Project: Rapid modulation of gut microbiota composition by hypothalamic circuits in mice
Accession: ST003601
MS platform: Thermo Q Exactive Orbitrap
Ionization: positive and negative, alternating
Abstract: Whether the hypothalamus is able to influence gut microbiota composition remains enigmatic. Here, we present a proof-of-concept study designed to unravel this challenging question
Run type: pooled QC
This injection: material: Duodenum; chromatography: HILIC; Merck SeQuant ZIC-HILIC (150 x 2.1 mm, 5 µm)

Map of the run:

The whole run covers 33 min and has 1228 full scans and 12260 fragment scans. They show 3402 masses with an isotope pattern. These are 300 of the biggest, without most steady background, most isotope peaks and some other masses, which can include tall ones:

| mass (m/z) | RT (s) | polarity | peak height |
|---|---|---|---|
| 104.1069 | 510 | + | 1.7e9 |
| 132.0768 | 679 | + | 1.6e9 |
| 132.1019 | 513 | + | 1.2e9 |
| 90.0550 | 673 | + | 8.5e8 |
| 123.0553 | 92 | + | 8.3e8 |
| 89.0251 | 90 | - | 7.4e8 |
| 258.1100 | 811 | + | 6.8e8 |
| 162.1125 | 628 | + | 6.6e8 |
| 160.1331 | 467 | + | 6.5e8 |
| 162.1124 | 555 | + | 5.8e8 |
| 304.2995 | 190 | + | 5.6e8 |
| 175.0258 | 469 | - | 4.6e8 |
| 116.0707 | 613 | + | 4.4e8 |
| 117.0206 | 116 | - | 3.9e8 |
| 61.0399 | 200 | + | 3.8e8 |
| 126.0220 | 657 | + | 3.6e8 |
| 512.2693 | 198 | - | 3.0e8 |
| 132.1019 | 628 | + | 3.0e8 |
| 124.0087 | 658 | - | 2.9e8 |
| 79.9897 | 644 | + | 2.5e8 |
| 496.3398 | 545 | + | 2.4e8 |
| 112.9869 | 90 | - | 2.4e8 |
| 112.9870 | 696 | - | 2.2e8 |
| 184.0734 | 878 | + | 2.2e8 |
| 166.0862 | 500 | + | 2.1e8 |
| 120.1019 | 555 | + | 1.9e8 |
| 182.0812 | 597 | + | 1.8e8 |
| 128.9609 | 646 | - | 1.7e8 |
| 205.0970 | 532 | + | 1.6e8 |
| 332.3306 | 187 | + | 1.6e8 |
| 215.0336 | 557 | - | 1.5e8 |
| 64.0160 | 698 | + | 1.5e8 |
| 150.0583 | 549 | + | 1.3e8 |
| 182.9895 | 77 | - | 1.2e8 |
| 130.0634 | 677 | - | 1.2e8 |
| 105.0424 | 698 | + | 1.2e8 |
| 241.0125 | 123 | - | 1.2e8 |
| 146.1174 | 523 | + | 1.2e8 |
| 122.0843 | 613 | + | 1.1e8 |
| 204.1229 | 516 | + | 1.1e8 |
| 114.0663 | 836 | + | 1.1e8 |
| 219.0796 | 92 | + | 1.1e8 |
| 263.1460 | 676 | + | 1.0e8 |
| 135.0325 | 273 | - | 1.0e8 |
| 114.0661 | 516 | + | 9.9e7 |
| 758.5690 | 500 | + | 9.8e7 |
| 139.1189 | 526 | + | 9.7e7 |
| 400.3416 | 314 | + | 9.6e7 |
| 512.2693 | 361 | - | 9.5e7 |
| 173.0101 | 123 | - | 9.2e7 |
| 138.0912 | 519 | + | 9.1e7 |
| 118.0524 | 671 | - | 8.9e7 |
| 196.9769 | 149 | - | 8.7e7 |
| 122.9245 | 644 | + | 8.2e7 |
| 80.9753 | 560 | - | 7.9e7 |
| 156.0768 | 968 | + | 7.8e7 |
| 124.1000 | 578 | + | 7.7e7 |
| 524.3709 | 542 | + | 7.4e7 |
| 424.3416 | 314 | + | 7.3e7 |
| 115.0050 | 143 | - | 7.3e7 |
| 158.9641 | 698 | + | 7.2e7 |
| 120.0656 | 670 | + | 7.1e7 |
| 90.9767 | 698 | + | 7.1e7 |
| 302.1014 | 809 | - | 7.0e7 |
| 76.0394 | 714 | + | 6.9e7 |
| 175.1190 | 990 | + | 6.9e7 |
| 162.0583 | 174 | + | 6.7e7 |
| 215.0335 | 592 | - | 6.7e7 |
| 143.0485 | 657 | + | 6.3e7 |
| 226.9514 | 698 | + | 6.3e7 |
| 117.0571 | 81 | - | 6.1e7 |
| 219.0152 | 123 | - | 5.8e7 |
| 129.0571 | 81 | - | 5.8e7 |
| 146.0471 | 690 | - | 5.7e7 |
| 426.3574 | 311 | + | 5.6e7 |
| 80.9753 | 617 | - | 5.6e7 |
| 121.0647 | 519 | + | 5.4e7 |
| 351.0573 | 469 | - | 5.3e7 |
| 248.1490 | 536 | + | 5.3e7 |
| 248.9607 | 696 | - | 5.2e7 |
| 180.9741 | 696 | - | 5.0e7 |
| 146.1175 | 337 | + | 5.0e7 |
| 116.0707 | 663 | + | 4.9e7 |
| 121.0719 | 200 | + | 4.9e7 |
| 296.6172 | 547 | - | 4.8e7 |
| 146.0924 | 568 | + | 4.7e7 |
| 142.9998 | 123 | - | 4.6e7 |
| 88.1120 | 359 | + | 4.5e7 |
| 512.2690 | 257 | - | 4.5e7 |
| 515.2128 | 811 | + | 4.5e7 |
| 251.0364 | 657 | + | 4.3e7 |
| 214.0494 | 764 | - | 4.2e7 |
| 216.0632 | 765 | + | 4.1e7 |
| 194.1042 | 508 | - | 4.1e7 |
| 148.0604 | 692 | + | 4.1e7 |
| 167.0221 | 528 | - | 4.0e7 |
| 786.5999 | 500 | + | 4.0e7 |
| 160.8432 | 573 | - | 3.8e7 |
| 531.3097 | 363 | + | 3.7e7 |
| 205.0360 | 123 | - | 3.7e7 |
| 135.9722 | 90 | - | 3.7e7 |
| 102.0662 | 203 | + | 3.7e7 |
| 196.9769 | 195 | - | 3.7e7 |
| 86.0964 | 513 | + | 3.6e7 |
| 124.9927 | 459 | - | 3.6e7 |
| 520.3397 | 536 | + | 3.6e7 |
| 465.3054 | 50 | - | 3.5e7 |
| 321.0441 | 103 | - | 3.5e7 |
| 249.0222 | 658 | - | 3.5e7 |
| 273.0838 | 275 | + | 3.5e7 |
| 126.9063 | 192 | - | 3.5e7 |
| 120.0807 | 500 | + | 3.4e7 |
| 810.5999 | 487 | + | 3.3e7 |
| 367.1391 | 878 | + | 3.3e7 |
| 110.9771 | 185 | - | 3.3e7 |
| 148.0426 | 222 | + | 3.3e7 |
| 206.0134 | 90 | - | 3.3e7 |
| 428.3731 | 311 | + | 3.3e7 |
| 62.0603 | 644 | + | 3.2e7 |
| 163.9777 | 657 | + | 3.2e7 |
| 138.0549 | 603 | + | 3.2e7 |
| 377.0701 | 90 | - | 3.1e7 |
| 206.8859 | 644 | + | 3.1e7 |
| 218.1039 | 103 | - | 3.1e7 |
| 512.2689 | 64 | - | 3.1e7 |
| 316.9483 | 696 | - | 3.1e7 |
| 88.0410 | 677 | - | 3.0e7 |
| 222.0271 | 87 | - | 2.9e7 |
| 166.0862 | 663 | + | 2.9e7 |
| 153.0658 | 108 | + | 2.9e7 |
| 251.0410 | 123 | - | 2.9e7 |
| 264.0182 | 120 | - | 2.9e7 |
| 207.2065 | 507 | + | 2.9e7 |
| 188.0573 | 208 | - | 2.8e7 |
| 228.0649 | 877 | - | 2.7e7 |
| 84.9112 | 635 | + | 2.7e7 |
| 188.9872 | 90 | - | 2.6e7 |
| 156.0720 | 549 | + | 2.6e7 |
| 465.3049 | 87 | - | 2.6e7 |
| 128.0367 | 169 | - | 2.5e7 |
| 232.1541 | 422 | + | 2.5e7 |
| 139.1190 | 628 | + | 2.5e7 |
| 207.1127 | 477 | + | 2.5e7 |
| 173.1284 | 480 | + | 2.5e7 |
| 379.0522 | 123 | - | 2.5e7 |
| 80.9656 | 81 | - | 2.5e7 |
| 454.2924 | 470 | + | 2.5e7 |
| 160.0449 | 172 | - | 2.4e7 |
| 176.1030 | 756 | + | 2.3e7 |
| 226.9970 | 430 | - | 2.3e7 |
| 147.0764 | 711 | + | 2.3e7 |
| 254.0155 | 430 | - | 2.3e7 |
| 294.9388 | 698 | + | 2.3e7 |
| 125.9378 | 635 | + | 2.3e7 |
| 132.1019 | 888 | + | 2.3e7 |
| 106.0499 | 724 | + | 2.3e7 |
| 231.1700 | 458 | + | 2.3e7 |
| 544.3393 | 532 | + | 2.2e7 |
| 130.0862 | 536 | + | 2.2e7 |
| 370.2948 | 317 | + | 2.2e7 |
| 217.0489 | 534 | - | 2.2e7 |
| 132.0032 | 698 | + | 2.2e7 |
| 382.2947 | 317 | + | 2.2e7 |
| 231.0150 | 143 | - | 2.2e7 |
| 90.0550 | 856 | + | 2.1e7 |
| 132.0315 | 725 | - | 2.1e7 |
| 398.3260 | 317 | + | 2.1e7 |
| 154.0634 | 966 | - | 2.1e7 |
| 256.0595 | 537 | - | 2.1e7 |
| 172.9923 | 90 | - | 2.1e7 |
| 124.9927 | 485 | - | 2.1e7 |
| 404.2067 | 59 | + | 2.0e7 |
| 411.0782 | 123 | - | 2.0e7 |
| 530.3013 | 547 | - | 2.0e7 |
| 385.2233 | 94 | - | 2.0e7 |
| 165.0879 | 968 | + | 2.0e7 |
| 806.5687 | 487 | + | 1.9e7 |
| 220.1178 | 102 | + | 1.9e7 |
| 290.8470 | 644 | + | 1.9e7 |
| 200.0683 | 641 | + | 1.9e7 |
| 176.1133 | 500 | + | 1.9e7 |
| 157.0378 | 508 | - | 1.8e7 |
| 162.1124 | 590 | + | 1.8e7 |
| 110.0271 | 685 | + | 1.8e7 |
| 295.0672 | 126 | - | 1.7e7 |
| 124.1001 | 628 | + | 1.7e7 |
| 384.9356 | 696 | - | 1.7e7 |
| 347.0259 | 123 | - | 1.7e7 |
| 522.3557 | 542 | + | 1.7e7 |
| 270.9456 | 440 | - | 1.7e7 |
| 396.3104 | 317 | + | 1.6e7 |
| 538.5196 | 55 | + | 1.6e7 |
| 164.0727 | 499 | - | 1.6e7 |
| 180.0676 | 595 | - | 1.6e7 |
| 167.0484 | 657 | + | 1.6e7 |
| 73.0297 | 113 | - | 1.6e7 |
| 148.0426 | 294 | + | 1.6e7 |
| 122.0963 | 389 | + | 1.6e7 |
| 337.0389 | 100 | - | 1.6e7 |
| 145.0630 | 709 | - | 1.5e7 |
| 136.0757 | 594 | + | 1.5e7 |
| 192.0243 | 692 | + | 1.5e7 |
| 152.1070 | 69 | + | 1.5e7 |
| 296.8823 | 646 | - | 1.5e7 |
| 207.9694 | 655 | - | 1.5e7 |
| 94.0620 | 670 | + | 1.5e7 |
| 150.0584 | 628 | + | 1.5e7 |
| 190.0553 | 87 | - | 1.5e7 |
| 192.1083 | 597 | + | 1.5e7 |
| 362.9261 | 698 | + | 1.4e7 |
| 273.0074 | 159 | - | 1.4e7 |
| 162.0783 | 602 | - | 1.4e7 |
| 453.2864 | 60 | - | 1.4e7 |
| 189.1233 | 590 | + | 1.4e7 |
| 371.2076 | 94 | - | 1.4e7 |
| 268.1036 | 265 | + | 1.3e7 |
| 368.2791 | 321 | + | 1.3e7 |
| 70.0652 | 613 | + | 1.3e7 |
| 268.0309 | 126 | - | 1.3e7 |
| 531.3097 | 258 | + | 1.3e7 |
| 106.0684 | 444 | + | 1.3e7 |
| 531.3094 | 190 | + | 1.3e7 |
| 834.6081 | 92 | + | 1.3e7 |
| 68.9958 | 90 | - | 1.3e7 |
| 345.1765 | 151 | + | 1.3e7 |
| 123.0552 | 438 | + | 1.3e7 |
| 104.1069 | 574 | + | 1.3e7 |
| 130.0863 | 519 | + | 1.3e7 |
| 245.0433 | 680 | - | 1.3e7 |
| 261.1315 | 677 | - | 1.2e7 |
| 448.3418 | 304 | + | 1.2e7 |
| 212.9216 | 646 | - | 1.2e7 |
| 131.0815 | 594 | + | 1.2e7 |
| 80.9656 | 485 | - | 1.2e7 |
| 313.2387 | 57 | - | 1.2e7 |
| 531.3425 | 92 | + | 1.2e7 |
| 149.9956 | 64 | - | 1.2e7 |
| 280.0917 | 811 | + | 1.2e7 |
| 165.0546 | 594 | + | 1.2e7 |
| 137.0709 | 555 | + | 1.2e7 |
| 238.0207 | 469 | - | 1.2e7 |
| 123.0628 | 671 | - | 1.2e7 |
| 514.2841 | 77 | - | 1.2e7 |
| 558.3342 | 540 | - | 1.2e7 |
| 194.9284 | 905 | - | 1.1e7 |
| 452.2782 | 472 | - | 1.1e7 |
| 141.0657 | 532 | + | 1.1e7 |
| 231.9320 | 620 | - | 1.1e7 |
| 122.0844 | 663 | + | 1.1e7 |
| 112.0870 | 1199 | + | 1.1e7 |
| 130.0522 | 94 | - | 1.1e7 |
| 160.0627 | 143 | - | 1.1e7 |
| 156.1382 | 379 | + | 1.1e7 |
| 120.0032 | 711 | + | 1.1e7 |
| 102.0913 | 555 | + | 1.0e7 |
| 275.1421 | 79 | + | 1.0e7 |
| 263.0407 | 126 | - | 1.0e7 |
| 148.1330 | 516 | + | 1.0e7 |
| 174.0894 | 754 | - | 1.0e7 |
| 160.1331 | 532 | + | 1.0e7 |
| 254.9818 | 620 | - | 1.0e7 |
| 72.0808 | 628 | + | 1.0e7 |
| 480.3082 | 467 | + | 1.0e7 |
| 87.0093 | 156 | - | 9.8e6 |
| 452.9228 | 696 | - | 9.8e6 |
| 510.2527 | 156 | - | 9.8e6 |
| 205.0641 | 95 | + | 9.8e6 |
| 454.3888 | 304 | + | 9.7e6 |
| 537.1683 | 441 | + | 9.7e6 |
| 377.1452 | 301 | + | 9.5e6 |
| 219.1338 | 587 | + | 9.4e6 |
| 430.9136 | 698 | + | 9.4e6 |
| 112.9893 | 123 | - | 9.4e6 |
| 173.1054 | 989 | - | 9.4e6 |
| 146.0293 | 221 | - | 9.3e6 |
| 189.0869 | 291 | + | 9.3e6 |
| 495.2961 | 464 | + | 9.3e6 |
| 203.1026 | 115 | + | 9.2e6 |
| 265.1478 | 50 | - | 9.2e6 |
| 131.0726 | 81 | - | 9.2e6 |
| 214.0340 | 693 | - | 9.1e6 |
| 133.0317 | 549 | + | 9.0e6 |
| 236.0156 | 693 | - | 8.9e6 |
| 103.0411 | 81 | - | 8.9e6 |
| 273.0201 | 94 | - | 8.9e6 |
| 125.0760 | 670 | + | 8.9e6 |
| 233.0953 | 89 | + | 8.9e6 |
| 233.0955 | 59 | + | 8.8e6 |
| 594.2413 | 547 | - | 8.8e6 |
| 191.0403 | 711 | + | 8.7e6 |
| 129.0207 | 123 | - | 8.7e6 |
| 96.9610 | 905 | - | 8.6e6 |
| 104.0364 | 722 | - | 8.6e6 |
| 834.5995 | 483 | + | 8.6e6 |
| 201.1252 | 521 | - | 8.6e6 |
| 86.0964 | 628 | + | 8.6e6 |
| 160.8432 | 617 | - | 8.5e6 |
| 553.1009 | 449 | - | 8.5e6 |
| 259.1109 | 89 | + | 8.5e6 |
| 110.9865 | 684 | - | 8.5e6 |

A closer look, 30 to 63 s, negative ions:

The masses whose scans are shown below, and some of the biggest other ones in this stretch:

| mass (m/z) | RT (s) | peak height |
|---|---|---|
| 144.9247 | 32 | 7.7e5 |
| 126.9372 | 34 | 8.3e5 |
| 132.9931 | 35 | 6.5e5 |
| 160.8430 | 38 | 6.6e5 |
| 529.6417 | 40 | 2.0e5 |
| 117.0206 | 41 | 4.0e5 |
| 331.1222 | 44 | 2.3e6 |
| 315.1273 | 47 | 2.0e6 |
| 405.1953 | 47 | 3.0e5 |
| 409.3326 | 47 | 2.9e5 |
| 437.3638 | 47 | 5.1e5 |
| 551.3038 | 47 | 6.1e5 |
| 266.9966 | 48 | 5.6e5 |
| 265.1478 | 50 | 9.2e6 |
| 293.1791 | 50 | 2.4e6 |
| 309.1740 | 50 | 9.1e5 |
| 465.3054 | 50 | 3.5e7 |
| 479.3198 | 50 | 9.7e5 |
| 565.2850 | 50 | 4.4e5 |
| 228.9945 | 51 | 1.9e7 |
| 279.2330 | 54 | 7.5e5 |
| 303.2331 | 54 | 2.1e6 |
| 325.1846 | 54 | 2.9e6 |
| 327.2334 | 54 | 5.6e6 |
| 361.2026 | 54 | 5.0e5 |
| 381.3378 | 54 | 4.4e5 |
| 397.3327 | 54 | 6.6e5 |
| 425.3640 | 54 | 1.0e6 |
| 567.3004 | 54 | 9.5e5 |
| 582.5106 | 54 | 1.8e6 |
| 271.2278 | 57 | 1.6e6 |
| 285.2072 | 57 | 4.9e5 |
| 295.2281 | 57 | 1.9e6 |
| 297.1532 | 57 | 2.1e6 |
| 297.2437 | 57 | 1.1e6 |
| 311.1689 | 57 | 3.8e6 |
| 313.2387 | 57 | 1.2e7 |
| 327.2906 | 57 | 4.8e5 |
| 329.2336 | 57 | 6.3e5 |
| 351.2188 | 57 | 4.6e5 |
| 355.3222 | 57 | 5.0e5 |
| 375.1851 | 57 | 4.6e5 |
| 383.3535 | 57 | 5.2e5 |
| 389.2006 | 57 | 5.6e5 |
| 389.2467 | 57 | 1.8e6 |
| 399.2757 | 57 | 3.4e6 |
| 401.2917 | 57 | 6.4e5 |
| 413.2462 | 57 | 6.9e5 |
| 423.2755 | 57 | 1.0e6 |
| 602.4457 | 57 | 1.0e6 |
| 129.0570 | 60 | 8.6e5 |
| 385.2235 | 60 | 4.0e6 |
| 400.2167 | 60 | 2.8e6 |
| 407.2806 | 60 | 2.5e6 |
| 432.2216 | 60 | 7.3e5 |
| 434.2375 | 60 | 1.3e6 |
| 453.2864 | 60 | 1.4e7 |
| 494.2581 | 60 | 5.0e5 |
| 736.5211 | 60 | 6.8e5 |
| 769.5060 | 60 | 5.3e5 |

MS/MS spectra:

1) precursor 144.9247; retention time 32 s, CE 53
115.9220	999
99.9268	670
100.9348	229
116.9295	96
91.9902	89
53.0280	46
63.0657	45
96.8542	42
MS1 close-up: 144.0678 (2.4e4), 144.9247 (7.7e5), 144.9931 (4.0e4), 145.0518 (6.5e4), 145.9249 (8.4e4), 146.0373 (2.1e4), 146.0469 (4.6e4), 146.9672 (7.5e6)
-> Likely inorganic or metal-containing ion. Confidence 0.80.

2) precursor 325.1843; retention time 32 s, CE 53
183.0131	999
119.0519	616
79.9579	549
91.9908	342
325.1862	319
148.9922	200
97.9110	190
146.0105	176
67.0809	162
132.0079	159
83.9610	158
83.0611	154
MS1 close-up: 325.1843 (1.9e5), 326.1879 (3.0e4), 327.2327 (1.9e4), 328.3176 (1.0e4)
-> Likely formula C18H30O3S ([M-H]-, ion C18H29O3S-). A better scan would help confirm this. Confidence 0.92.
Chance of each structure for C18H30O3S [M-H]-:
4-dodecan-3-ylbenzenesulfonic acid, CCCCCCCCCC(CC)c1ccc(S(=O)(=O)O)cc1 (12%)
2-dodecan-3-ylbenzenesulfonic acid, CCCCCCCCCC(CC)c1ccccc1S(=O)(=O)O (5%)
4-dodecan-2-ylbenzenesulfonic acid, CCCCCCCCCCC(C)c1ccc(S(=O)(=O)O)cc1 (4%)
not listed (79%)
Fragment ions:
m/z 183.0131 C8H7O3S- loss of C10H22
m/z 325.1862 C18H29O3S- precursor

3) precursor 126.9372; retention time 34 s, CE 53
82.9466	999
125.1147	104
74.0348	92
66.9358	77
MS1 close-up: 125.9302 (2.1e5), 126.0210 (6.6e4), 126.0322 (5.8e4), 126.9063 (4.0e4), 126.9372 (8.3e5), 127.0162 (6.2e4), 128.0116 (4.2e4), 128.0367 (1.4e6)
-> Likely inorganic or metal-containing ion. Confidence 0.65.

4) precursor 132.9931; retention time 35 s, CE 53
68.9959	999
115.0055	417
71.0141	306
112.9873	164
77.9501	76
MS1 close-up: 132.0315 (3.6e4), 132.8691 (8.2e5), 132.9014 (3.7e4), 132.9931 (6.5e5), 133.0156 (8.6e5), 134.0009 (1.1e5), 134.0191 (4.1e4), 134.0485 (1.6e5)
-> Small ions: 71.0141 C3H3O2-. Formula: undetermined. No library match. The spectrum may be mixed.

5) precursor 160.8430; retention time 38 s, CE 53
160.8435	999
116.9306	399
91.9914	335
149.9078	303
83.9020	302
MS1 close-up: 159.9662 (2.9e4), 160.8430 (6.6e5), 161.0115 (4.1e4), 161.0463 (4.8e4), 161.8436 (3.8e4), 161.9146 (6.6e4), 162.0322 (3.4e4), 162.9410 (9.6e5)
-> Likely inorganic or metal-containing ion. A better scan would help confirm this. Confidence 0.78.

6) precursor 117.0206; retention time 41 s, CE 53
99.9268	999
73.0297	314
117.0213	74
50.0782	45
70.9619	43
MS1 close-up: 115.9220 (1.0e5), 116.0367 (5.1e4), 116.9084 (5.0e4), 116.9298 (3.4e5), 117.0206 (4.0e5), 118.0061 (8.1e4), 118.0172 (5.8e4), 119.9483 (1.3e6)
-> Likely inorganic or metal-containing ion. A better scan would help confirm this. Confidence 0.78.

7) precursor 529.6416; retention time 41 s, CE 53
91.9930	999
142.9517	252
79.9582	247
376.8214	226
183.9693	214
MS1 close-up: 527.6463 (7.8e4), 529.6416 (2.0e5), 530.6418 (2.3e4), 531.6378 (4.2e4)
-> Likely inorganic or metal-containing ion. Confidence 0.65.

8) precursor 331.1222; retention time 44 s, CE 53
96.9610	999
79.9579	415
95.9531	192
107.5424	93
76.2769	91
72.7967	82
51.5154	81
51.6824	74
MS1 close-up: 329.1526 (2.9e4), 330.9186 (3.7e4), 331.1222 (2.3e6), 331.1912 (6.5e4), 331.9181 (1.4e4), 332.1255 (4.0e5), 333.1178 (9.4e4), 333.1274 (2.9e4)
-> Likely formula C15H24O6S ([M-H]-, ion C15H23O6S-). Confidence 0.95.
Fragment ions:
m/z 96.9610 HO4S-

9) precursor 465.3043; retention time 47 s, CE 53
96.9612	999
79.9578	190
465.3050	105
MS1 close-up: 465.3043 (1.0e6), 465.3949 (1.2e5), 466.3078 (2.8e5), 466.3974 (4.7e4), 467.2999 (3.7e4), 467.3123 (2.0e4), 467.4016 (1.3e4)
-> Ion formula probably C27H45O4S-. A better scan would help confirm this.

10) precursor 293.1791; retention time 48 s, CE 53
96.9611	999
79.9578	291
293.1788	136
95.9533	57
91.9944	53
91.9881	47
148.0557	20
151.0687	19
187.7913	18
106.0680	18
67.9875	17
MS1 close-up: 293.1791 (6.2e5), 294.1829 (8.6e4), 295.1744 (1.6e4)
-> [M-H]- of C14H30O4S; a weak lead is Myristyl sulfate, CCCCCCCCCCCCCCOS(=O)(=O)O or something close to it. A better scan would help confirm this. Confidence 0.62.
Chance of each structure for C14H30O4S [M-H]-:
Myristyl sulfate, CCCCCCCCCCCCCCOS(=O)(=O)O (42%)
sodium-tetradecyl-sulfate, CCCCC(CC)CCC(CC(C)C)OS(=O)(=O)O (13%)
7-methyltridecyl hydrogen sulfate, CCCCCCC(C)CCCCCCOS(=O)(=O)O (6%)
5-methyltridecyl hydrogen sulfate, CCCCCCCCC(C)CCCCOS(=O)(=O)O (4%)
6-methyltridecyl hydrogen sulfate, CCCCCCCC(C)CCCCCOS(=O)(=O)O (4%)
not listed (31%)
Fragment ions:
m/z 96.9611 HO4S- loss of C14H28
m/z 293.1788 C14H29O4S- precursor

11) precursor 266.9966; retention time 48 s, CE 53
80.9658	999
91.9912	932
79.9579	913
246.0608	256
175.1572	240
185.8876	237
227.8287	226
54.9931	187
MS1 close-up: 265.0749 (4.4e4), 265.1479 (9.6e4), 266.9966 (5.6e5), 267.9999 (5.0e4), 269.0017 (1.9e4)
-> Likely inorganic or metal-containing ion. A better scan would help confirm this. Confidence 0.78.

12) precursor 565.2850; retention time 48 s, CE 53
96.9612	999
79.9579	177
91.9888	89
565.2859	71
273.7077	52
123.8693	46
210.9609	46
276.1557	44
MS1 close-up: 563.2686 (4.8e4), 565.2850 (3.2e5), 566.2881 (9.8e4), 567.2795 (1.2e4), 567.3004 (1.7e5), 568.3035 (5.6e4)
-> Ion formula probably C30H45O8S-. Confidence 0.59.
Fragment ions:
m/z 96.9612 HO4S-
m/z 565.2859 C30H45O8S- precursor

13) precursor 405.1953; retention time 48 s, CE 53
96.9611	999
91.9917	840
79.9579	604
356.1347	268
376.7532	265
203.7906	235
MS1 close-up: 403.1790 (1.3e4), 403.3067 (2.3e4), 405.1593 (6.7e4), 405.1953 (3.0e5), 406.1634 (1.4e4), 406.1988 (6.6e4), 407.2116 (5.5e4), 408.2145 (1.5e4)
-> Ion formula probably C19H33O7S-. A better scan would help confirm this.

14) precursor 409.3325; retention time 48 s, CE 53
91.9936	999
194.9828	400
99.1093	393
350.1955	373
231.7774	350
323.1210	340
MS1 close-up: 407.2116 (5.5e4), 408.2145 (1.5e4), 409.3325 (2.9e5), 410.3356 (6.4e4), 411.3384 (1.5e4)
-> Ion formula probably C25H45O4-. A better scan would help confirm this. Some main peaks are unassigned, so the spectrum may be mixed.

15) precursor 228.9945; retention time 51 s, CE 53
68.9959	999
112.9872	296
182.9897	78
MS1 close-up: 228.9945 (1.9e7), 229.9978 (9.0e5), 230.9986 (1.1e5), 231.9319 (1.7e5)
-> Ion formula probably C4H3F6O4-. Confidence 0.84.
Fragment ions:
m/z 68.9959 CF3- loss of C3H3F3O4
m/z 182.9897 C3HF6O2- loss of CH2O2

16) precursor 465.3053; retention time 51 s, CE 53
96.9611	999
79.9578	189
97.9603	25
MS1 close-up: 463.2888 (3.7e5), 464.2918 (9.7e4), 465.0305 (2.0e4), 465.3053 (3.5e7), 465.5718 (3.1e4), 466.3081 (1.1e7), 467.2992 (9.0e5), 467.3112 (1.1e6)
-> [M-H]- of C27H46O4S; probably cholesterol sulfate, CC(C)CCCC(C)C1CCC2C3CC=C4CC(OS(=O)(=O)O)CCC4(C)C3CCC12C or a near isomer. A better scan would help confirm this. Confidence 0.79.
Chance of each structure for C27H46O4S [M-H]-:
cholesterol sulfate, CC(C)CCCC(C)C1CCC2C3CC=C4CC(OS(=O)(=O)O)CCC4(C)C3CCC12C (46%)
not listed (54%)
Fragment ions:
m/z 96.9611 HO4S-

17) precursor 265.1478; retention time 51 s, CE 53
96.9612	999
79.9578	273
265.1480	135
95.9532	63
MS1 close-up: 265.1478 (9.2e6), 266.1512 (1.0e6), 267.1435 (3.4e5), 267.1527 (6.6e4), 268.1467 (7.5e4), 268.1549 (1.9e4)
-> Likely inorganic or metal-containing ion. A better scan would help confirm this. Confidence 0.78.

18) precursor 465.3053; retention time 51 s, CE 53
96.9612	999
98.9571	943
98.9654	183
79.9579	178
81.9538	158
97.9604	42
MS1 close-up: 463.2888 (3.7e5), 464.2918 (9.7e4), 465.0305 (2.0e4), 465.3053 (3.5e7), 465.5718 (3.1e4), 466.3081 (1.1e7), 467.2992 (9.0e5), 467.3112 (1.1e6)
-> Ion formula probably C27H45O4S-. Some main peaks are unassigned, so the spectrum may be mixed.

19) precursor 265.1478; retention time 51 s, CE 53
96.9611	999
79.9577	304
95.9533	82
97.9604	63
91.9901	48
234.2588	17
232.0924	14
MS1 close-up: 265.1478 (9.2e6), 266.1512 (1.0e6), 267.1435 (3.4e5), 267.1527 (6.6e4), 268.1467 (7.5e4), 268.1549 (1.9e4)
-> Likely inorganic or metal-containing ion. A better scan would help confirm this. Confidence 0.78.

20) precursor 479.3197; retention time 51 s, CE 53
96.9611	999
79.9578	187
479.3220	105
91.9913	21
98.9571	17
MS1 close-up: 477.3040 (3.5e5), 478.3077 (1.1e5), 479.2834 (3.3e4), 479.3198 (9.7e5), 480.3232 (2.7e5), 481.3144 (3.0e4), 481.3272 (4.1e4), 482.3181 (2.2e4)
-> Likely formula C28H48O4S ([M-H]-, ion C28H47O4S-). Confidence 0.90.
Fragment ions:
m/z 96.9611 HO4S-
m/z 479.3220 C28H47O4S- precursor

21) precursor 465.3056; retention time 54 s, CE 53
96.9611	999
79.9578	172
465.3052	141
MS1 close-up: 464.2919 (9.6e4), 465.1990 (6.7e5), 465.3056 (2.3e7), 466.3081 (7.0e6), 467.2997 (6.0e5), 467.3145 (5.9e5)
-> [M-H]- of C27H46O4S; probably cholesterol sulfate, CC(C)CCCC(C)C1CCC2C3CC=C4CC(OS(=O)(=O)O)CCC4(C)C3CCC12C or a near isomer. A better scan would help confirm this. Confidence 0.76.
Chance of each structure for C27H46O4S [M-H]-:
cholesterol sulfate, CC(C)CCCC(C)C1CCC2C3CC=C4CC(OS(=O)(=O)O)CCC4(C)C3CCC12C (38%)
5a-cholest-7-en-3b-ol sulfate, CC(C)CCCC(C)C1CCC2C3=CCC4CC(OS(=O)(=O)O)CCC4(C)C3CCC21C (11%)
not listed (51%)
Fragment ions:
m/z 96.9611 HO4S-
m/z 465.3052 C27H45O4S- precursor

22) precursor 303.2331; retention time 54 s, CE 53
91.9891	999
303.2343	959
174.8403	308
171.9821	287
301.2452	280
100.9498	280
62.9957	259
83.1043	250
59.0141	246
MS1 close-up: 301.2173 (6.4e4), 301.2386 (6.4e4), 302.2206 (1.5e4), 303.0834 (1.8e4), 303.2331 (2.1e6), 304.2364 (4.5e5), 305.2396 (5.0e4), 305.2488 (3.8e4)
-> Ion formula probably C20H31O2-. A better scan would help confirm this.

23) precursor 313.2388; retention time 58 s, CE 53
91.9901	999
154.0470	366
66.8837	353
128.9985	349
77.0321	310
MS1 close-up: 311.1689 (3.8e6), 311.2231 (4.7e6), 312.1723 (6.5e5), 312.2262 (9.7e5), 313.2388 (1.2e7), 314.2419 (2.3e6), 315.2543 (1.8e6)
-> Ion formula probably C18H33O4-. Some main peaks are unassigned, so the spectrum may be mixed.

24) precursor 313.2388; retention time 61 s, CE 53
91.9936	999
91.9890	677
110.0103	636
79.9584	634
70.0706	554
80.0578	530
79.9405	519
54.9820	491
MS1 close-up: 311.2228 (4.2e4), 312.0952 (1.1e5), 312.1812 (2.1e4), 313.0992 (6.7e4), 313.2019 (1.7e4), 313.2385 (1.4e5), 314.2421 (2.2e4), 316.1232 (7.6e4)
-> Ion formula probably C18H33O4-. A better scan would help confirm this. Some main peaks are unassigned, so the spectrum may be mixed.

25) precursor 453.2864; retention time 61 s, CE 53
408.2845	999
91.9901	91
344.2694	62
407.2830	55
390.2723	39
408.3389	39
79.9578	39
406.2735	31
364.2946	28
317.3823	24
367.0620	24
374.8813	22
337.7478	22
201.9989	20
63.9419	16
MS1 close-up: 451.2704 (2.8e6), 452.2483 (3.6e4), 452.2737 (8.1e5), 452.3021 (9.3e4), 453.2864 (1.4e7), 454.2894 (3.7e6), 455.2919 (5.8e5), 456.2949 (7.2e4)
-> Ion formula probably C25H41O7-.

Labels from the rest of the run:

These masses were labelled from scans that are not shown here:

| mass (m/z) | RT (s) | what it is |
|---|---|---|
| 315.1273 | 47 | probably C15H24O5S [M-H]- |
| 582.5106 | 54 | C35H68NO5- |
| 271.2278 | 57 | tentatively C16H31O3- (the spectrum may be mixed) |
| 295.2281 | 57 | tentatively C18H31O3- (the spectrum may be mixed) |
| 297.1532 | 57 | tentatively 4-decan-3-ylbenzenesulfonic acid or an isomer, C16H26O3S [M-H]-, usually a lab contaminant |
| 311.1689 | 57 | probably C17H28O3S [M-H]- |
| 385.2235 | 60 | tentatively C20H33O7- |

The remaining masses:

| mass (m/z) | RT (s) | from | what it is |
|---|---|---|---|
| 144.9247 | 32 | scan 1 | probably an inorganic or metal-containing ion |
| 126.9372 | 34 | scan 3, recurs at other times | probably an inorganic or metal-containing ion (perhaps background, or a peak's tail) |
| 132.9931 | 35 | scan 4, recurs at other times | no label (perhaps background, or a peak's tail) |
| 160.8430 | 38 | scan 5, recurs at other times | probably an inorganic or metal-containing ion (perhaps background, or a peak's tail) |
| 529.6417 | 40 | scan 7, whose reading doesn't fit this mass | no label |
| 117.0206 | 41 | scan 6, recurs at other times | probably an inorganic or metal-containing ion (perhaps background, or a peak's tail) |
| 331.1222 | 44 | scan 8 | probably C15H24O6S [M-H]- |
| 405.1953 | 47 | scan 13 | tentatively C19H33O7S- |
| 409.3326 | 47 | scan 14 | tentatively C25H45O4- (the spectrum may be mixed) |
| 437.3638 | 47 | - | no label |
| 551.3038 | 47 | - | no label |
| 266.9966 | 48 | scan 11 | probably an inorganic or metal-containing ion |
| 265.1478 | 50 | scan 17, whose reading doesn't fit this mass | no label |
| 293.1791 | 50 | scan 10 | tentatively Myristyl sulfate or an isomer, C14H30O4S [M-H]-, usually a lab contaminant |
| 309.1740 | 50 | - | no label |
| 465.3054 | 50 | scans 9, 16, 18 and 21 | likely cholesterol sulfate or an isomer, C27H46O4S [M-H]- |
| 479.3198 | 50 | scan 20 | probably C28H48O4S [M-H]- |
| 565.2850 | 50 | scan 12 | tentatively C30H45O8S- |
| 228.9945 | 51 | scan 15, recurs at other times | tentatively C4H3F6O4- (perhaps background, or a peak's tail) |
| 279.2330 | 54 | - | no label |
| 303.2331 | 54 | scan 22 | tentatively C20H31O2- |
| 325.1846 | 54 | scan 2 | probably C18H30O3S [M-H]- |
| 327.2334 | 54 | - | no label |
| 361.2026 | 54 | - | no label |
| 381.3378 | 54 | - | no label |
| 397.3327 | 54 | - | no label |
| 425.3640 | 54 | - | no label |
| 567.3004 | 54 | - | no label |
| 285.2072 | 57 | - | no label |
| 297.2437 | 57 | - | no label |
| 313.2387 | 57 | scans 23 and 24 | tentatively C18H33O4- (the spectrum may be mixed) |
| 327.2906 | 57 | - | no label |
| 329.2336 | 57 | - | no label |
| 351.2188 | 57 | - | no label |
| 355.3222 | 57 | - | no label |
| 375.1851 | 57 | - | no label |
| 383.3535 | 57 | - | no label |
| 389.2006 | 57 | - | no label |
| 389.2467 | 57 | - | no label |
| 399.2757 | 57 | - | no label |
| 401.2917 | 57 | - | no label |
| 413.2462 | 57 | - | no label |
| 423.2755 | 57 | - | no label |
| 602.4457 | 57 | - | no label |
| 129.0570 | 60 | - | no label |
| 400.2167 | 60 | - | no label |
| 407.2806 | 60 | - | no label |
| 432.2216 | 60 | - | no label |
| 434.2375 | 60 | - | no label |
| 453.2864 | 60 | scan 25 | tentatively C25H41O7- |
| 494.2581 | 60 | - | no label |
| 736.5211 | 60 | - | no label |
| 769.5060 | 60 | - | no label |